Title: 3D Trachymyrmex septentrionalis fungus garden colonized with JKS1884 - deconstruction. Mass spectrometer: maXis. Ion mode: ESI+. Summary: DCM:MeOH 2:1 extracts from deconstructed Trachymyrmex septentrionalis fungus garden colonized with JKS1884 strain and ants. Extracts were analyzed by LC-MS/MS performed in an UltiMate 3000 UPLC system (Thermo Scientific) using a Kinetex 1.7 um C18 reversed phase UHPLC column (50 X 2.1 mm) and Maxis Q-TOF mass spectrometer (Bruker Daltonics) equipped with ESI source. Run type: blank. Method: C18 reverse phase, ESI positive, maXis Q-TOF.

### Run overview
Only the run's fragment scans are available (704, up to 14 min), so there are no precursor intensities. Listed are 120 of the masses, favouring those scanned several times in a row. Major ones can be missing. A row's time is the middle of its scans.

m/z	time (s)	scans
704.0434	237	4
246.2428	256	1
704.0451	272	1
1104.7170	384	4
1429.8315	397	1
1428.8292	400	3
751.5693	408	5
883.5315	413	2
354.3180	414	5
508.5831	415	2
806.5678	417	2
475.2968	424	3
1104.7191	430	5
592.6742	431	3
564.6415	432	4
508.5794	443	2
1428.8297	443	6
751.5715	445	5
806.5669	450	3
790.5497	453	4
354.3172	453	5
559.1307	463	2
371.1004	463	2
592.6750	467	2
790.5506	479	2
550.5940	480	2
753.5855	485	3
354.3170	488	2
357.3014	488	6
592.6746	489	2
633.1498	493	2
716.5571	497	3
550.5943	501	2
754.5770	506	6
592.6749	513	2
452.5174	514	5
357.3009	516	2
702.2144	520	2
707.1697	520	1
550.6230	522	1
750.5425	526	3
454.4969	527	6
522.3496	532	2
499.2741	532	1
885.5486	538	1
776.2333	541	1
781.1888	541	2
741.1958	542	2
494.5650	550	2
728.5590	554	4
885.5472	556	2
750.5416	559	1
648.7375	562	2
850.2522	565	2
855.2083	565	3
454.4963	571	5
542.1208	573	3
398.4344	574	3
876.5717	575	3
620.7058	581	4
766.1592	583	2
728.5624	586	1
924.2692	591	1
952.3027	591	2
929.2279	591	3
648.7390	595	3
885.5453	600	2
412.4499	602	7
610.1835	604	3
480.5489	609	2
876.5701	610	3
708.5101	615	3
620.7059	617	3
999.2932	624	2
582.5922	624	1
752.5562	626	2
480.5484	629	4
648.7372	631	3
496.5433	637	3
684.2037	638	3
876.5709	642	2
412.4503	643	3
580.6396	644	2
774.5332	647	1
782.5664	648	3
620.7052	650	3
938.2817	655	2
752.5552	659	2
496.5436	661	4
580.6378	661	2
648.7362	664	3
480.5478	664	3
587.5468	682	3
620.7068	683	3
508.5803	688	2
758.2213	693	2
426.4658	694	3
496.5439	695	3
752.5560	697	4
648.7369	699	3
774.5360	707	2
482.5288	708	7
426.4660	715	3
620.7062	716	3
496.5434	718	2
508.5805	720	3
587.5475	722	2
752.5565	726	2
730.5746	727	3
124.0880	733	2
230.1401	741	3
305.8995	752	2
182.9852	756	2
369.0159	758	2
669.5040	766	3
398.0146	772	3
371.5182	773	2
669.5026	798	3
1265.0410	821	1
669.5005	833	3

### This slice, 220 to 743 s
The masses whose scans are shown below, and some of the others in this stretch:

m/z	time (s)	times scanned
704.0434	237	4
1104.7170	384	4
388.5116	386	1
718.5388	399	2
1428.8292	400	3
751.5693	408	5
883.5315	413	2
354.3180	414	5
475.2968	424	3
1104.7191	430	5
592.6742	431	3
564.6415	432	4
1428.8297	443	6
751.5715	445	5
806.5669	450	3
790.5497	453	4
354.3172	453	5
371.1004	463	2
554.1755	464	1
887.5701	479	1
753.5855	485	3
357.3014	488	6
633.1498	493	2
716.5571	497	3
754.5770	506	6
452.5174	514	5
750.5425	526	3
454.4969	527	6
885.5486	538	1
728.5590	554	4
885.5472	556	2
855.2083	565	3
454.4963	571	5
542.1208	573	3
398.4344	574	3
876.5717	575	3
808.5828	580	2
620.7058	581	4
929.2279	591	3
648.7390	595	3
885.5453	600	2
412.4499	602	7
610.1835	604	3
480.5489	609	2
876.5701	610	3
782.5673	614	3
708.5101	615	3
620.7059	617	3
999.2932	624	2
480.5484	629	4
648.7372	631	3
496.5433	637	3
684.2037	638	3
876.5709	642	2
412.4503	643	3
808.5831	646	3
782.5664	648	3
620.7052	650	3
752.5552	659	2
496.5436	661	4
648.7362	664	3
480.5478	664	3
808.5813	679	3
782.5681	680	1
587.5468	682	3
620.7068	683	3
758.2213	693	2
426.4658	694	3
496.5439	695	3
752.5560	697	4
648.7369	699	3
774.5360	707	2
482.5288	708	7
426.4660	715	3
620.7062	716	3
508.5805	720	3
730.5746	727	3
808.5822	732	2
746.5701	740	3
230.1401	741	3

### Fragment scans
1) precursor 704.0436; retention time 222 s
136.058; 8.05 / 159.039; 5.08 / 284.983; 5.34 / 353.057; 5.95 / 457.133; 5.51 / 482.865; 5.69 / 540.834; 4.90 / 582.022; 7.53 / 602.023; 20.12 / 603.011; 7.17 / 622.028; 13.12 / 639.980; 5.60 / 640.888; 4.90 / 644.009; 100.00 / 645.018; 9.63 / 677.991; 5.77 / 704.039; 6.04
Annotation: Formula only (level 4): C19H21ClF3N3O20, [M+H]+.
Peak assignments:
- 136.058 = C5H8F2NO+
- 159.039 = C5H10ClF2O+
- 639.980 = C18H14ClF3NO19+
- 704.039 = C19H22ClF3N3O20+ precursor

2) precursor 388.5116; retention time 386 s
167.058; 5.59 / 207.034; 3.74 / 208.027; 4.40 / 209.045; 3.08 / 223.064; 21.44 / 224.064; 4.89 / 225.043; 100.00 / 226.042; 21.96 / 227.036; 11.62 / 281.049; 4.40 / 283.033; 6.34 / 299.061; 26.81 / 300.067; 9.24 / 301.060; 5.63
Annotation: Likely siloxane background ion. (p = 0.95)

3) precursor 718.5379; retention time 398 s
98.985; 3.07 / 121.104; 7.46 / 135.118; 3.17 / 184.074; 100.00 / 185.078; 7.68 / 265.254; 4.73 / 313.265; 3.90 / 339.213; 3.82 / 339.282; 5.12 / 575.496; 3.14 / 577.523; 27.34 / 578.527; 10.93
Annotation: Ion formula C39H77NO8P+; adduct and structure open. (p = 1.00).
Peak assignments:
- 184.074 = C5H15NO4P+
- 265.254 = C18H33O+
- 577.523 = C37H69O4+

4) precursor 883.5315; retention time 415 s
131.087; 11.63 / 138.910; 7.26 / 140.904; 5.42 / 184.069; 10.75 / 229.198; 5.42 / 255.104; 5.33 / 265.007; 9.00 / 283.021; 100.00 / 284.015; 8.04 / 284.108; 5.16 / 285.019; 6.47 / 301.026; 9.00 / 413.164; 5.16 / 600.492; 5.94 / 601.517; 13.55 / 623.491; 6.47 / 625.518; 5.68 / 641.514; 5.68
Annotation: Likely the lipid PI 36:3 (C45H81O13P, [M+Na]+). (p = 0.75).
Peak assignments:
- 131.087 = C10H11+
- 265.007 = C6H11NaO8P+

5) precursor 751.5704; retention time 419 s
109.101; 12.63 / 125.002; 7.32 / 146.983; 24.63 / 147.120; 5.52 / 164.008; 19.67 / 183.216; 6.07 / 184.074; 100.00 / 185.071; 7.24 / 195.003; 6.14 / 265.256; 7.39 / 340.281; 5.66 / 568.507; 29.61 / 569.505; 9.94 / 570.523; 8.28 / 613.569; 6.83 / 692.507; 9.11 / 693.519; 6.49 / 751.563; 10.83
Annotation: Ion formula probably C43H80N2O6P+. (p = 0.58).
Peak assignments:
- 109.101 = C8H13+
- 184.074 = C5H15NO4P+
- 185.071 = C11H9N2O+
- 692.507 = C40H71NO6P+ loss of C3H9N

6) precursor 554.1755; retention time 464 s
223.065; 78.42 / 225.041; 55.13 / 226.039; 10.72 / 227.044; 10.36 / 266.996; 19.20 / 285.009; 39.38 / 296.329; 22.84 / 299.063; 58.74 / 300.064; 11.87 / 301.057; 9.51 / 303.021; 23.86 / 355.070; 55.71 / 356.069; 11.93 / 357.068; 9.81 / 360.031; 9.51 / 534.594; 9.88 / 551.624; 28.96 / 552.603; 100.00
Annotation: Likely siloxane background ion. (p = 0.95)

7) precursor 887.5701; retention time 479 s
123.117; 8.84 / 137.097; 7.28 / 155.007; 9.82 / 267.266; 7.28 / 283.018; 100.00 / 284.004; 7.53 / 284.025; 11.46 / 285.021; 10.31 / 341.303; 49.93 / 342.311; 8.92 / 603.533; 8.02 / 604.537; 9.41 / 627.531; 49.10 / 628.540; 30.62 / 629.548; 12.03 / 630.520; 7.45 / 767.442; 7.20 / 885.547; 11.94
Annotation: Formula: undetermined. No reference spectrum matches.

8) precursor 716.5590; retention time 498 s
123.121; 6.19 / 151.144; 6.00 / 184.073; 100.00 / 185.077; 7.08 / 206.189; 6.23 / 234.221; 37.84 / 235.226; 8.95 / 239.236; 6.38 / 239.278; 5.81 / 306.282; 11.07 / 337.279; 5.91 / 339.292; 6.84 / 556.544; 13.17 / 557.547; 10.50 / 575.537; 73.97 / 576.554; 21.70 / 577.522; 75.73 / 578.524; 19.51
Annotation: Precursor ion composition C40H79NO7P+; no structure assigned.
Peak assignments:
- 184.073 = C5H15NO4P+
- 234.221 = C16H28N+
- 556.544 = C38H70NO+
- 577.522 = C37H69O4+

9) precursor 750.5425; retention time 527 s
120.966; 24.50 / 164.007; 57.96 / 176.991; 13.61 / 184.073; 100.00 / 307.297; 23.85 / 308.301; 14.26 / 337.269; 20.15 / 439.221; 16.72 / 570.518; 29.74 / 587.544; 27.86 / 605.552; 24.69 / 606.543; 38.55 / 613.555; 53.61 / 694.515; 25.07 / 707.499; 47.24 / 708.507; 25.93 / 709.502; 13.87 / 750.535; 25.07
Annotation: Formula only (level 4): ion C43H77NO7P+; adduct uncertain.
Peak assignments:
- 184.073 = C5H15NO4P+
- 605.552 = C39H73O4+
- 606.543 = C38H72NO4+
- 613.555 = C41H73O3+
- 694.515 = C40H73NO6P+ loss of C3H4O
- 707.499 = C41H72O7P+ loss of C2H5N
- 708.507 = C41H73O7P+•

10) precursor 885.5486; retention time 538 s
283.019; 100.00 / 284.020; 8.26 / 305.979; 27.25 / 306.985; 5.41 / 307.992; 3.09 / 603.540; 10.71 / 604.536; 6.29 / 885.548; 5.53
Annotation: Likely formula C45H83O13P ([M+Na]+, ion C45H83NaO13P+). (p = 0.95).
Peak assignments:
- 283.019 = C6H13NaO9P+
- 885.548 = C45H83NaO13P+ precursor

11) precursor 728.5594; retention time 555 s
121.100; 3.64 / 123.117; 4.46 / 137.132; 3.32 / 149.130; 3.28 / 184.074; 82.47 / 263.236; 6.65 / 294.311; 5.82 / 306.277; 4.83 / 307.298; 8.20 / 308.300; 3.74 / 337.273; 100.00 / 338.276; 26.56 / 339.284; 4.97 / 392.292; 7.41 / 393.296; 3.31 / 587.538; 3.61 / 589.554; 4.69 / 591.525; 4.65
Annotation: Ion formula C41H79NO7P+; adduct and structure open. (p = 1.00).
Peak assignments:
- 123.117 = C9H15+
- 184.074 = C5H15NO4P+
- 263.236 = C18H31O+
- 337.273 = C21H37O3+
- 392.292 = C20H43NO4P+
- 589.554 = C39H73O3+

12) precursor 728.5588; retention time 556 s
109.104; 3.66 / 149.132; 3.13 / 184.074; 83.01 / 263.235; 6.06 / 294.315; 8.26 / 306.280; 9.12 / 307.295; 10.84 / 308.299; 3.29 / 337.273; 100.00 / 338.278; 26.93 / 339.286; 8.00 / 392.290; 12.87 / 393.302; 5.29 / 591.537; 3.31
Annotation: Ion formula C41H79NO7P+; adduct and structure open. (p = 1.00).
Peak assignments:
- 184.074 = C5H15NO4P+
- 294.315 = C20H40N+
- 306.280 = C20H36NO+
- 337.273 = C21H37O3+
- 393.302 = C24H41O4+

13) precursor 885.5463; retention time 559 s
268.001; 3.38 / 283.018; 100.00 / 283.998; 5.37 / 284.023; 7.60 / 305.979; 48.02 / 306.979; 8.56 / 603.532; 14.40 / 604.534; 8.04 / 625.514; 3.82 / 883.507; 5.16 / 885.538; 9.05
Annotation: Likely formula C45H83O13P ([M+Na]+, ion C45H83NaO13P+). (p = 0.93).
Peak assignments:
- 283.018 = C6H13NaO9P+
- 603.532 = C37H72NaO4+
- 885.538 = C45H83NaO13P+ precursor

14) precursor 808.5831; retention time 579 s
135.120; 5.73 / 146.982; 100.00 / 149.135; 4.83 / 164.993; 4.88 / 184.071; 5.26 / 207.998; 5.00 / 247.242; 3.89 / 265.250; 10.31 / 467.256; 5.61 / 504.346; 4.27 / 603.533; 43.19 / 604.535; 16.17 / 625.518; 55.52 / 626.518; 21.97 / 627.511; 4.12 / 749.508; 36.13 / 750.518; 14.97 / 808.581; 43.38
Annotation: Ion formula C44H84NNaO8P+; adduct and structure open. (p = 0.95). Likely class: Glycerophospholipids.
Peak assignments:
- 146.982 = C2H5NaO4P+
- 164.993 = C2H7NaO5P+
- 207.998 = C3H8NNaO6P+
- 265.250 = C16H34NaO+
- 467.256 = C23H41NaO6P+
- 749.508 = C41H75NaO8P+ loss of C3H9N
- 750.518 = C41H76NaO8P+•
- 808.581 = C44H84NNaO8P+ precursor

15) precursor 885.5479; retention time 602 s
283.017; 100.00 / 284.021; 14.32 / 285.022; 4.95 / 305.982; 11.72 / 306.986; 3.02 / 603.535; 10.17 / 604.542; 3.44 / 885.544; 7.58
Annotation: Likely formula C45H83O13P ([M+Na]+, ion C45H83NaO13P+). (p = 0.93)

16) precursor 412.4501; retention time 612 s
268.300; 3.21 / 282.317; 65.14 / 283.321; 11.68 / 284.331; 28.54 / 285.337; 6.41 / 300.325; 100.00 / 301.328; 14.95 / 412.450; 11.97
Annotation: Likely formula C27H58NO ([M]+, ion C27H58NO+). (p = 0.91). Likely class: Organonitrogen compounds.
Peak assignments:
- 282.317 = C19H40N+
- 284.331 = C19H42N+
- 300.325 = C19H42NO+
- 412.450 = C27H58NO+ precursor

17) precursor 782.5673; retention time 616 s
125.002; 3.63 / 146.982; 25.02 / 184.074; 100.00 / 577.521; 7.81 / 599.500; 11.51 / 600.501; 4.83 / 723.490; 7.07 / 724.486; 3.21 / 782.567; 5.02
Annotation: Ion formula C42H82NNaO8P+; adduct and structure open. (p = 0.97). Likely class: Glycerophospholipids.
Peak assignments:
- 146.982 = C2H5NaO4P+
- 599.500 = C37H68NaO4+
- 782.567 = C42H82NNaO8P+ precursor

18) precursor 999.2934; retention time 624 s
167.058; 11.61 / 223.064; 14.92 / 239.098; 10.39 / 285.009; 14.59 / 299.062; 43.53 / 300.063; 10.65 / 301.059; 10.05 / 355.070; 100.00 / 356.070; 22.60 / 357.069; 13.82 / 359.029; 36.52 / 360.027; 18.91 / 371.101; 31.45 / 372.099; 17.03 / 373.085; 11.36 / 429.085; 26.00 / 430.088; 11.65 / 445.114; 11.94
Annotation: Likely siloxane background ion. (p = 0.95)

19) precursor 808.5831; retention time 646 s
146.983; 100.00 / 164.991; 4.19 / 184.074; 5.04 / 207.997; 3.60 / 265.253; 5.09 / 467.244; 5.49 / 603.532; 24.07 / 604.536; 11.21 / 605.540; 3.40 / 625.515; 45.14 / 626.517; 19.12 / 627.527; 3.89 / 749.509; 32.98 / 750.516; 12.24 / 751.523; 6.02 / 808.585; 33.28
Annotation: Ion formula C44H84NNaO8P+; adduct and structure open. (p = 0.95). Likely class: Glycerophospholipids.
Peak assignments:
- 146.983 = C2H5NaO4P+
- 265.253 = C18H33O+
- 749.509 = C41H75NaO8P+ loss of C3H9N
- 750.516 = C41H76NaO8P+•
- 751.523 = C41H77NaO8P+ loss of C3H7N
- 808.585 = C44H84NNaO8P+ precursor

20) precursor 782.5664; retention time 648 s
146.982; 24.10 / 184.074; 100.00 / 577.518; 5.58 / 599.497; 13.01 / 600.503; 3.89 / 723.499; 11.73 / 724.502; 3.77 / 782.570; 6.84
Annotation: Ion formula C42H82NNaO8P+; adduct and structure open. (p = 0.97).
Peak assignments:
- 146.982 = C2H5NaO4P+
- 723.499 = C39H73NaO8P+ loss of C3H9N
- 782.570 = C42H82NNaO8P+ precursor

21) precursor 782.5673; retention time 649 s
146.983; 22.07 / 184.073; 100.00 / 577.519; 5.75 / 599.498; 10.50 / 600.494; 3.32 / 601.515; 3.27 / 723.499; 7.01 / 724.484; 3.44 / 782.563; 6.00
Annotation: Ion formula C42H82NNaO8P+; adduct and structure open. (p = 0.97).
Peak assignments:
- 146.983 = C2H5NaO4P+
- 782.563 = C42H82NNaO8P+ precursor

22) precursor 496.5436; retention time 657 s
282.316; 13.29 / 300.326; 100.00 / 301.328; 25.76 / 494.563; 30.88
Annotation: Ion formula C33H70NO+; adduct and structure open. (p = 1.00).
Peak assignments:
- 282.316 = C19H40N+
- 300.326 = C19H42NO+

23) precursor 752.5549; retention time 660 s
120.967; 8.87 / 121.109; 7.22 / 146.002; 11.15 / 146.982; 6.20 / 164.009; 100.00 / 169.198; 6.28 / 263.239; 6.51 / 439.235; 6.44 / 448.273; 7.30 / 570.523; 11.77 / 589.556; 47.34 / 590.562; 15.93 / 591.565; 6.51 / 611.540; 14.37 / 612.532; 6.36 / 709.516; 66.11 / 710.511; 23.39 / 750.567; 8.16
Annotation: Likely formula C41H80NO7P ([M+Na]+, ion C41H80NNaO7P+). (p = 0.91).
Peak assignments:
- 146.982 = C2H5NaO4P+
- 164.009 = C2H8NNaO4P+
- 611.540 = C39H72NaO3+
- 612.532 = C38H71NNaO3+
- 709.516 = C39H75NaO7P+ loss of C2H5N
- 710.511 = C38H74NNaO7P+ loss of C3H6

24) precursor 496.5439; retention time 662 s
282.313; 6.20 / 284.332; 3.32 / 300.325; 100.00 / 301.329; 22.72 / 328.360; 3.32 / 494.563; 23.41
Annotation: Ion formula C33H70NO+; adduct and structure open. (p = 1.00).
Peak assignments:
- 300.325 = C19H42NO+

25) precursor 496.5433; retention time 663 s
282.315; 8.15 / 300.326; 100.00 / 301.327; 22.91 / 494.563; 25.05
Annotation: Ion formula C33H70NO+; adduct and structure open. (p = 1.00).
Peak assignments:
- 282.315 = C19H40N+
- 300.326 = C19H42NO+

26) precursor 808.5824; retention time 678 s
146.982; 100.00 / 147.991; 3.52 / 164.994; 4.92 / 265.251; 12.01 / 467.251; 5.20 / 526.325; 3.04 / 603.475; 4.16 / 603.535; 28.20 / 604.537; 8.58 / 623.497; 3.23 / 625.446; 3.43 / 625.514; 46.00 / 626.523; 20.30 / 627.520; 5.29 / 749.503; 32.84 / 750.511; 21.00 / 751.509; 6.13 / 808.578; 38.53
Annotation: Ion formula C44H84NNaO8P+; adduct and structure open. (p = 0.95).
Peak assignments:
- 146.982 = C2H5NaO4P+
- 265.251 = C16H34NaO+
- 626.523 = C35H74NNaO4P+
- 808.578 = C44H84NNaO8P+ precursor

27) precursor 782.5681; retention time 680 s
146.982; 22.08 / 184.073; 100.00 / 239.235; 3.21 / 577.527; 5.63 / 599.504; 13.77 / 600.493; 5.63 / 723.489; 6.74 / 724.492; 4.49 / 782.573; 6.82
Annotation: Ion formula C42H82NNaO8P+; adduct and structure open. (p = 0.97). Likely class: Glycerophospholipids.
Peak assignments:
- 146.982 = C2H5NaO4P+
- 724.492 = C38H72NNaO8P+ loss of C4H10
- 782.573 = C42H82NNaO8P+ precursor

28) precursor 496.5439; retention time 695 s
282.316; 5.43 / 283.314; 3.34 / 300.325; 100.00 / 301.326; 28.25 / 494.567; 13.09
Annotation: Ion formula C33H70NO+; adduct and structure open. (p = 1.00).
Peak assignments:
- 282.316 = C19H40N+
- 300.325 = C19H42NO+

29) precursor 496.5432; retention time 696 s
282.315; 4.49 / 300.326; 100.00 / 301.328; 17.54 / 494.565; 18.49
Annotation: Ion formula C33H70NO+; adduct and structure open. (p = 1.00).
Peak assignments:
- 282.315 = C19H40N+
- 300.326 = C19H42NO+

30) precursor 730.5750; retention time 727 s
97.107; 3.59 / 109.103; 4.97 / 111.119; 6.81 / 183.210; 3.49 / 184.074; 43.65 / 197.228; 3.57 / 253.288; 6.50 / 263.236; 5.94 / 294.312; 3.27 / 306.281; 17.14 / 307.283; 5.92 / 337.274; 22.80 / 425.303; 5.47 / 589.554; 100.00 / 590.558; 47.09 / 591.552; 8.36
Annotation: Ion formula C41H81NO7P+; adduct and structure open. (p = 1.00).
Peak assignments:
- 184.074 = C5H15NO4P+
- 306.281 = C20H36NO+
- 337.274 = C21H37O3+
- 425.303 = C21H46O6P+
- 589.554 = C39H73O3+

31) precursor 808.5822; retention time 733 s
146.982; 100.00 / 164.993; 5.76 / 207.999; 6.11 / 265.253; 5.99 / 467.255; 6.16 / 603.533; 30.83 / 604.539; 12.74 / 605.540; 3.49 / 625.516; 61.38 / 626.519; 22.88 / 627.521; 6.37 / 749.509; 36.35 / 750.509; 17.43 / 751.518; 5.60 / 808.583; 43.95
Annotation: Ion formula C44H84NNaO8P+; adduct and structure open. (p = 0.95). Likely class: Glycerophospholipids.
Peak assignments:
- 146.982 = C2H5NaO4P+
- 164.993 = C2H7NaO5P+
- 207.999 = C3H8NNaO6P+
- 265.253 = C18H33O+
- 467.255 = C23H41NaO6P+
- 749.509 = C41H75NaO8P+ loss of C3H9N
- 750.509 = C40H74NNaO8P+ loss of C4H10
- 808.583 = C44H84NNaO8P+ precursor

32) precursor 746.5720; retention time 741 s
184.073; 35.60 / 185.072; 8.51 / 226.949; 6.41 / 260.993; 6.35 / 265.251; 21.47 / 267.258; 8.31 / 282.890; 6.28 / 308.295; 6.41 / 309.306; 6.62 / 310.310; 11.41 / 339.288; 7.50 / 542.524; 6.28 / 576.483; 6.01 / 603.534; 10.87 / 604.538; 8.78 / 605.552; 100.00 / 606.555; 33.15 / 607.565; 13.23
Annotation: Ion formula C41H81NO8P+; adduct and structure open. (p = 0.92). Likely class: Glycerophospholipids.
Peak assignments:
- 184.073 = C5H15NO4P+
- 308.295 = C20H38NO+
- 310.310 = C20H40NO+
- 603.534 = C39H71O4+
- 605.552 = C39H73O4+
- 607.565 = C39H75O4+

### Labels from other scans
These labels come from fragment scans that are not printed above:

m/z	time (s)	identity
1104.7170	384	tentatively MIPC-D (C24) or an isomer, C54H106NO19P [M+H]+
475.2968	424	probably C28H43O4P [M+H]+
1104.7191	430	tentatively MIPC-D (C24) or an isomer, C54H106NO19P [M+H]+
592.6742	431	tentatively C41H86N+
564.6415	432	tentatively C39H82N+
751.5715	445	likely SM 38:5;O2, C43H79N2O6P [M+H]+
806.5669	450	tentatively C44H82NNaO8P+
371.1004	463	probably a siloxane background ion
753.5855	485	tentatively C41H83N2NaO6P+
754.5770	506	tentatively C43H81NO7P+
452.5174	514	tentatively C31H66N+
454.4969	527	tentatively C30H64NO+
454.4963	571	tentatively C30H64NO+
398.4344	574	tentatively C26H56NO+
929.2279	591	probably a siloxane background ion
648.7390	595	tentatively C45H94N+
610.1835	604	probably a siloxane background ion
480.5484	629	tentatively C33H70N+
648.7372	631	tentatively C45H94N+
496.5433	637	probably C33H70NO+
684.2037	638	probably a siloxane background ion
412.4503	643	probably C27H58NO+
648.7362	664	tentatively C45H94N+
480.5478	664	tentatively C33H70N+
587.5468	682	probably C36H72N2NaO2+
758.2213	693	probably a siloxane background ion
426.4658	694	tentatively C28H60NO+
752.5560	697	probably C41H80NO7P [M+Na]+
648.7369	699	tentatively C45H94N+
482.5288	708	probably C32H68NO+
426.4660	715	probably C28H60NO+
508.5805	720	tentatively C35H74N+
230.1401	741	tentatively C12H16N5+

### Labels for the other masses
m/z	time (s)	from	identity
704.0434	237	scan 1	probably C19H21ClF3N3O20 [M+H]+
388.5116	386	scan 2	probably a siloxane background ion
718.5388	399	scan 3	C39H77NO8P+
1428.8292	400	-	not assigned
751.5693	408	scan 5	tentatively C43H80N2O6P+
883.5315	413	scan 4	likely PI 36:3, C45H81O13P [M+Na]+
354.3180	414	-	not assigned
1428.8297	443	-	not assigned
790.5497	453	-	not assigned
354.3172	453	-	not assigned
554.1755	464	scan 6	probably a siloxane background ion
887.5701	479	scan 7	not assigned
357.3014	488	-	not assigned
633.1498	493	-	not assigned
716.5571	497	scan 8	C40H79NO7P+
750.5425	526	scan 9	C43H77NO7P+
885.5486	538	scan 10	probably C45H83O13P [M+Na]+
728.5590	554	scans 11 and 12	C41H79NO7P+
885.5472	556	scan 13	probably C45H83O13P [M+Na]+
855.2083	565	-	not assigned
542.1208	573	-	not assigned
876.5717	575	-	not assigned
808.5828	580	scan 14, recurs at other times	C44H84NNaO8P+ (perhaps background, or a peak's tail)
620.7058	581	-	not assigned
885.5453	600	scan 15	probably C45H83O13P [M+Na]+
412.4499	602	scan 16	probably C27H58NO [M]+
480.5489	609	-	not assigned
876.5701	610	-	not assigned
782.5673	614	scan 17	C42H82NNaO8P+
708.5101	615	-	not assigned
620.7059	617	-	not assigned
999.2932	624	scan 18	probably a siloxane background ion
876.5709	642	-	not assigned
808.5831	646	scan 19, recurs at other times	C44H84NNaO8P+ (perhaps background, or a peak's tail)
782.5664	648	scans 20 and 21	C42H82NNaO8P+
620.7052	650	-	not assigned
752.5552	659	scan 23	probably C41H80NO7P [M+Na]+
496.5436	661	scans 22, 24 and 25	C33H70NO+
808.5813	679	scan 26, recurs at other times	C44H84NNaO8P+ (perhaps background, or a peak's tail)
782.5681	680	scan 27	C42H82NNaO8P+
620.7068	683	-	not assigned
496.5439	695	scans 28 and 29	C33H70NO+
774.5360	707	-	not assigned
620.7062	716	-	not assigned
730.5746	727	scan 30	C41H81NO7P+
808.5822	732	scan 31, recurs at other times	C44H84NNaO8P+ (perhaps background, or a peak's tail)
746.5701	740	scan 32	C41H81NO8P+